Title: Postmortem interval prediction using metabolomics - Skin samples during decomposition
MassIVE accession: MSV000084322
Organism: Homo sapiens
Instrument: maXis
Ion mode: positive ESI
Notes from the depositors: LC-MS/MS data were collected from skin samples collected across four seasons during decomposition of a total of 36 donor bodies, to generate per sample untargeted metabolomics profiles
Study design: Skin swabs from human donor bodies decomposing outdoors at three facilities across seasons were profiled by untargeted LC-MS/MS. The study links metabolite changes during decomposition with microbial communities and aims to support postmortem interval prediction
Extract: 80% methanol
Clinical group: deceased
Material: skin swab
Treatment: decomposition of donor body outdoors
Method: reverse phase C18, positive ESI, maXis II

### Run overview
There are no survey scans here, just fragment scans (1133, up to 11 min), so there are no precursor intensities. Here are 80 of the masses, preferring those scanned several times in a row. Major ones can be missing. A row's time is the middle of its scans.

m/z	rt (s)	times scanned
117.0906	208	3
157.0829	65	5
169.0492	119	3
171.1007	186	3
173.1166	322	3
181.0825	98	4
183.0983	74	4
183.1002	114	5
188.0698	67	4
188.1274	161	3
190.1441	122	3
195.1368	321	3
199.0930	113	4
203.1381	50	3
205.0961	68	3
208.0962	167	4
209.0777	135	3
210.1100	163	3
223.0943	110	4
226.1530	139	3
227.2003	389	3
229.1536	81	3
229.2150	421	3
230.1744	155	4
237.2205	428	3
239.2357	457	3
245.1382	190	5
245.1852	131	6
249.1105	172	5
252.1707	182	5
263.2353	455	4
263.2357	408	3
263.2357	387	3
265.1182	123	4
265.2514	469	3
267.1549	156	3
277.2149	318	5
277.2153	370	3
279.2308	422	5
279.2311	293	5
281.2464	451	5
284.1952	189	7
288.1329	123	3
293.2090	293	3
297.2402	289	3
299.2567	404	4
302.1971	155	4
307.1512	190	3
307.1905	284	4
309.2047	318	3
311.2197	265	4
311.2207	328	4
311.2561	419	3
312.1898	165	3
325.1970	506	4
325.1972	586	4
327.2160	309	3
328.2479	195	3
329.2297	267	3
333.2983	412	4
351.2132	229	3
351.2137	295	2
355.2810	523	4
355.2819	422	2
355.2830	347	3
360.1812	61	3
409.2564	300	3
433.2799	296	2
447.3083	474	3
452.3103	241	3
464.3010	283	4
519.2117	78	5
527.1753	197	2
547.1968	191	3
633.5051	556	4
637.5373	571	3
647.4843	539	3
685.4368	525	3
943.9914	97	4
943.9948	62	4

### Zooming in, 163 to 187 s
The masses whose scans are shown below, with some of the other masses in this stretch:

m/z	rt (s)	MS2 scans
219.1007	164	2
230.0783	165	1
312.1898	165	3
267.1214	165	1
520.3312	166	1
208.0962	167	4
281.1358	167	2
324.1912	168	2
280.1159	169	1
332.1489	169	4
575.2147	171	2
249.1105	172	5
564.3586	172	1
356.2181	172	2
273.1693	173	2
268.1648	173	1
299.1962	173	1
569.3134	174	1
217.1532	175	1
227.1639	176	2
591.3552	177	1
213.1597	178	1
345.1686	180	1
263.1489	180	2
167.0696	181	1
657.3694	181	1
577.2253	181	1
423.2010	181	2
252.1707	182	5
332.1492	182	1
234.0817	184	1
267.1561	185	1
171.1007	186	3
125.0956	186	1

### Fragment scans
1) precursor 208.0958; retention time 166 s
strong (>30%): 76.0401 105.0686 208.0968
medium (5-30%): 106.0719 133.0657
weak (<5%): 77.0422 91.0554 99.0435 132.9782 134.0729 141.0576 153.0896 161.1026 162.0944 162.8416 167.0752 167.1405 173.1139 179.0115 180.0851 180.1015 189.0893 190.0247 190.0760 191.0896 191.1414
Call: Phenylpropionylglycine, O=C(O)CNC(=O)CCc1ccccc1; C11H13NO3, [M+H]+. No standard was run. Likely class: Carboxylic acids and derivatives.
Structure candidates for C11H13NO3 [M+H]+, most likely first:
Phenylpropionylglycine, O=C(O)CNC(=O)CCc1ccccc1 (93%)
something else (7%)
Peak assignments:
m/z 76.0401 C2H6NO2+
m/z 105.0686 C8H9+ from *CCc1ccccc1
m/z 133.0657 C9H9O+ from *C(=O)CCc1ccccc1
m/z 208.0968 C11H14NO3+ precursor

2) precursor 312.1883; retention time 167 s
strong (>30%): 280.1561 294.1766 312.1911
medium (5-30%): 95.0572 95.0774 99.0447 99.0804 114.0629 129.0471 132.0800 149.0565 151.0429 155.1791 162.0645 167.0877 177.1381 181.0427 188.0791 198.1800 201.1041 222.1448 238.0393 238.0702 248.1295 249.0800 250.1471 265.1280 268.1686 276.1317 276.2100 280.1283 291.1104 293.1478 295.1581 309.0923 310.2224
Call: Best ion formula, uncertain: C15H26N3O4+. This spectrum alone may not be enough to confirm it.

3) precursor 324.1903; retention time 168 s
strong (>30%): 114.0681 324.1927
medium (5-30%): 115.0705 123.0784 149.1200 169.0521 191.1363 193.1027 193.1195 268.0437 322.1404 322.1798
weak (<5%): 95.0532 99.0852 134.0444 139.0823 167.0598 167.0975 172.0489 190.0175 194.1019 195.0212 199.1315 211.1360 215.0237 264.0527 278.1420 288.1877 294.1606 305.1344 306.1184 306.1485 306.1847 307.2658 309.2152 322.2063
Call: Formula candidates: C16H26N3O4+ 0.08. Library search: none.

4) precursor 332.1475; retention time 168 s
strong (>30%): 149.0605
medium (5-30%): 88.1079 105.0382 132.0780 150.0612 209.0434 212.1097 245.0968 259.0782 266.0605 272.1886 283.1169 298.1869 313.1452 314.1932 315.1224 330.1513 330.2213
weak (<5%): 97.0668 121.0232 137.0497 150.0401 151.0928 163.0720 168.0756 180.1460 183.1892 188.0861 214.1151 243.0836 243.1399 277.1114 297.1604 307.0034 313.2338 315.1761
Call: Best ion formula, uncertain: C18H22NO5+.
Peak assignments:
m/z 149.0605 C9H9O2+
m/z 150.0401 C4H8NO5+
m/z 209.0434 C10H9O5+
m/z 243.1399 C16H19O2+ (C2H3NO3 lost)
m/z 315.1224 C18H19O5+ (NH3 lost)

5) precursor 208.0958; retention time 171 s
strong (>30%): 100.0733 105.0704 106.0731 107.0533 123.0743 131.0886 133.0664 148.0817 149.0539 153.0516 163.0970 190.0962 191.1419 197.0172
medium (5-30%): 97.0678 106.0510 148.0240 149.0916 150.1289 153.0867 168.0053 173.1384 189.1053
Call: Low-mass fragments fit 105.0704 C8H9+. No confident formula. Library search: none.

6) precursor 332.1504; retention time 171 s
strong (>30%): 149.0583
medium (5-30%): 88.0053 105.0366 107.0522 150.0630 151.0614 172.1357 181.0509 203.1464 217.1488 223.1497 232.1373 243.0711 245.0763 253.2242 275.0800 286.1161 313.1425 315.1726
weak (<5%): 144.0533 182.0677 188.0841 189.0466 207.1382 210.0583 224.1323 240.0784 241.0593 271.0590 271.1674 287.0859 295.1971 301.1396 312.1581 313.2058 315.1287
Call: Composition C18H22NO5+; not identified further. A better scan would help confirm this.
Peak assignments:
m/z 149.0583 C9H9O2+
m/z 181.0509 C9H9O4+
m/z 207.1382 C13H19O2+
m/z 223.1497 C17H19+

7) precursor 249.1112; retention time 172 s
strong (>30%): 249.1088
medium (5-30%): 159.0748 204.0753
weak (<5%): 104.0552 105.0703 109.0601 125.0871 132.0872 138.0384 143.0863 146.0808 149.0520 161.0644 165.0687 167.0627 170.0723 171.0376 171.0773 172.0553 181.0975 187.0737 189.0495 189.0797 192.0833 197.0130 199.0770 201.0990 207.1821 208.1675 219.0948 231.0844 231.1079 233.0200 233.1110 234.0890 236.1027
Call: Low-mass fragments fit 143.0863 C11H11+, 105.0703 C8H9+. No confident formula. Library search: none.

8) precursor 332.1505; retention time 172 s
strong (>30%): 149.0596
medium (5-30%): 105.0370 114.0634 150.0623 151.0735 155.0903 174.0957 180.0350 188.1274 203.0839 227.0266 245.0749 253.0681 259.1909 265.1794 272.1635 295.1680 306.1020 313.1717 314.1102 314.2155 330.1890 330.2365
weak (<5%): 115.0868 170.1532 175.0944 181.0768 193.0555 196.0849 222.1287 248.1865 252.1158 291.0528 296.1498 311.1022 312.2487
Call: Composition C18H22NO5+; not identified further. A better scan would help confirm this.
Peak assignments:
m/z 149.0596 C9H9O2+
m/z 203.0839 C16H11+

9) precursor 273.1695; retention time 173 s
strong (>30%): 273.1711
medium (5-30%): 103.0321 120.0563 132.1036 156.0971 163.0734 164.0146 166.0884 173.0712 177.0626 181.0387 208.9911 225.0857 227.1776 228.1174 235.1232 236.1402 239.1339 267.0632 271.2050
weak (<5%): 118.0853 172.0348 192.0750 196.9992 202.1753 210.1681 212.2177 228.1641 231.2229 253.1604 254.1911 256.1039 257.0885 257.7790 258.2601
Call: No confident formula. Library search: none.

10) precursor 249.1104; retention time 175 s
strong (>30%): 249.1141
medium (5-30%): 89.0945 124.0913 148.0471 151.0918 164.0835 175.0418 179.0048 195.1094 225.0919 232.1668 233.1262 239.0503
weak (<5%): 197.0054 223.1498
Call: Composition C14H17O4+; not identified further. A better scan would help confirm this.

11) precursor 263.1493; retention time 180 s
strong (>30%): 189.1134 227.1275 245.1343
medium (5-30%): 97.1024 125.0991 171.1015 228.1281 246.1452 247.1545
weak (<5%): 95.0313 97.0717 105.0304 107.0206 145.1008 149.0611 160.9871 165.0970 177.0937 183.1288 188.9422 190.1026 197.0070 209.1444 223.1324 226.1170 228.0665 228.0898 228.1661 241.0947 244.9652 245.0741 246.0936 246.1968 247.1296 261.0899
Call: Likely formula C12H22O6 ([M+H]+, ion C12H23O6+). Likely class: Hydroxy acids and derivatives. A better scan would help confirm this.
Peak assignments:
m/z 97.1024 C7H13+
m/z 171.1015 C9H15O3+ (C3H8O3 lost)
m/z 189.1134 C9H17O4+ (C3H6O2 lost)
m/z 227.1275 C12H19O4+ (2 H2O lost)

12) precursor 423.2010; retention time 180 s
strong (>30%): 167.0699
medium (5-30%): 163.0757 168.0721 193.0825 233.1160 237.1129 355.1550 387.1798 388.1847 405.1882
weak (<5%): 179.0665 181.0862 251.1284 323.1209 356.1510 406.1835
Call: [M+H]+ of C22H30O8; best candidate, uncertain: 5,5'-Dimethoxysecoisolariciresinol, COc1cc(CC(CO)C(CO)Cc2cc(OC)c(O)c(OC)c2)cc(OC)c1O. Likely class: Dibenzylbutane lignans.
Structure candidates for C22H30O8 [M+H]+, most likely first:
5,5'-Dimethoxysecoisolariciresinol, COc1cc(CC(CO)C(CO)Cc2cc(OC)c(O)c(OC)c2)cc(OC)c1O (57%)
something else (43%)
Peak assignments:
m/z 163.0757 C10H11O2+
m/z 167.0699 C9H11O3+
m/z 181.0862 C10H13O3+
m/z 233.1160 C14H17O3+
m/z 237.1129 C13H17O4+
m/z 355.1550 C21H23O5+
m/z 387.1798 C22H27O6+ (2 H2O lost)
m/z 405.1882 C22H29O7+ (H2O lost)

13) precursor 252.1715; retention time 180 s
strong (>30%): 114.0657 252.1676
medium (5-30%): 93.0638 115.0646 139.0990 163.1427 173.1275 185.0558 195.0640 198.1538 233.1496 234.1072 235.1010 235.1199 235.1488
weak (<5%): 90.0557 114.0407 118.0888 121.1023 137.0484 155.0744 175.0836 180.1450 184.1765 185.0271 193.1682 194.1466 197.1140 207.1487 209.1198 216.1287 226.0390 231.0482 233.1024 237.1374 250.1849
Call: Low-mass fragments fit 163.1427 C7H19N2O2+, 121.1023 C9H13+, 90.0557 C3H8NO2+. Formula candidates: C13H22N3O2+ 0.26. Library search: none.

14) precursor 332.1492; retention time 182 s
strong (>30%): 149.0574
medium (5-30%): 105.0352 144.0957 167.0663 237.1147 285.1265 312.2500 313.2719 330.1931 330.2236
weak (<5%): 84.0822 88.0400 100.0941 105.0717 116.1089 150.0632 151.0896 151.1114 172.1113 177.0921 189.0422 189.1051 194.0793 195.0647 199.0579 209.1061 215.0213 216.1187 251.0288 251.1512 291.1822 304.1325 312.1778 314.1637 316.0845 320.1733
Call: Composition C18H22NO5+; not identified further. A better scan would help confirm this. Some main peaks are unassigned, so the spectrum may be mixed.

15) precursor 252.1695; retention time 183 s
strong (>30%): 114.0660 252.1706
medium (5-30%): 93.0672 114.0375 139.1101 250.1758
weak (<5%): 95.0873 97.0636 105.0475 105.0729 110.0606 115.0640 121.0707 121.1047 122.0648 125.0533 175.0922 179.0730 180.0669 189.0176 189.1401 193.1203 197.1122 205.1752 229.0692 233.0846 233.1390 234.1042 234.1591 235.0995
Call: Formula candidates: C13H22N3O2+ 0.61. Top candidate: [M+H]+ of C13H21N3O2. If C13H22N3O2+: assigned product ions: 234.1591 C13H20N3O+, 189.1401 C12H17N2+, 114.0660 C4H8N3O+, 110.0606 C6H8NO+, 95.0873 C7H11+, 93.0672 C2H9N2O2+. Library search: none.

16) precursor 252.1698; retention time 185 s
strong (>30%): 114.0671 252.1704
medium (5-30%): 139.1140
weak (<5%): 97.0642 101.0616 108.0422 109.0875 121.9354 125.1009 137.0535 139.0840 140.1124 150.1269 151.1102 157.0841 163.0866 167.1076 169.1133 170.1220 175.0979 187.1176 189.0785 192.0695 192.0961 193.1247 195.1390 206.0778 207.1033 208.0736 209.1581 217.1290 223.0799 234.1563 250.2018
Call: Formula candidates: C13H22N3O2+ 0.63. Top candidate: [M+H]+ of C13H21N3O2. If C13H22N3O2+: assigned ions: 195.1390 C12H19O2+, 167.1076 C10H15O2+, 163.0866 C9H11N2O+, 114.0671 C4H8N3O+, 97.0642 C6H9O+. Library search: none.

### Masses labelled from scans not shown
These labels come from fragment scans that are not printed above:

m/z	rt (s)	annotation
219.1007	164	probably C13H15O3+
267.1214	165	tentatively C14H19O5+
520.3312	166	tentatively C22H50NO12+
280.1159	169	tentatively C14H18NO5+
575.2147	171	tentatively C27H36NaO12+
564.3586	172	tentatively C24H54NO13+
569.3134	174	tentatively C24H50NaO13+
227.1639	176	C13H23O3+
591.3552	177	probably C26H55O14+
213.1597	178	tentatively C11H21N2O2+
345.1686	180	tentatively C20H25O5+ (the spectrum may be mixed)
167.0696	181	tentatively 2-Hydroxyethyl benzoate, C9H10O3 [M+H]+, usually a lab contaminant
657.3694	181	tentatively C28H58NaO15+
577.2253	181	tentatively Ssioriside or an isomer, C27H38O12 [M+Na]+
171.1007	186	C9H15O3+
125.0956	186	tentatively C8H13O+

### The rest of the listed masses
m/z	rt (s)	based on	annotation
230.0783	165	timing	probably [M+Na]+ of the molecule that gives 208.0962 (Phenylpropionylglycine)
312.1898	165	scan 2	tentatively C15H26N3O4+
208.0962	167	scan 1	Phenylpropionylglycine, C11H13NO3 [M+H]+
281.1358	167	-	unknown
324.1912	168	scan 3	unknown
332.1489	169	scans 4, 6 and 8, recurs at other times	tentatively C18H22NO5+ (perhaps background, or a peak's tail)
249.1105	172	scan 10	probably C14H17O4+
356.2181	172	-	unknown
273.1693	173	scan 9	unknown
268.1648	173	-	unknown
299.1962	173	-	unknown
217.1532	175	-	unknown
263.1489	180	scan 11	probably C12H22O6 [M+H]+
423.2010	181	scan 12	tentatively 5,5'-Dimethoxysecoisolariciresinol, C22H30O8 [M+H]+
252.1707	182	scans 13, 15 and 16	unknown
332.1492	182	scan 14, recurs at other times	probably C18H22NO5+ (the spectrum may be mixed) (perhaps background, or a peak's tail)
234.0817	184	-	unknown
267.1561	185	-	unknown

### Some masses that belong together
- At 167 s, 2 masses probably come from one molecule, Phenylpropionylglycine (C11H13NO3): 208.0962 [M+H]+ and 230.0783 [M+Na]+.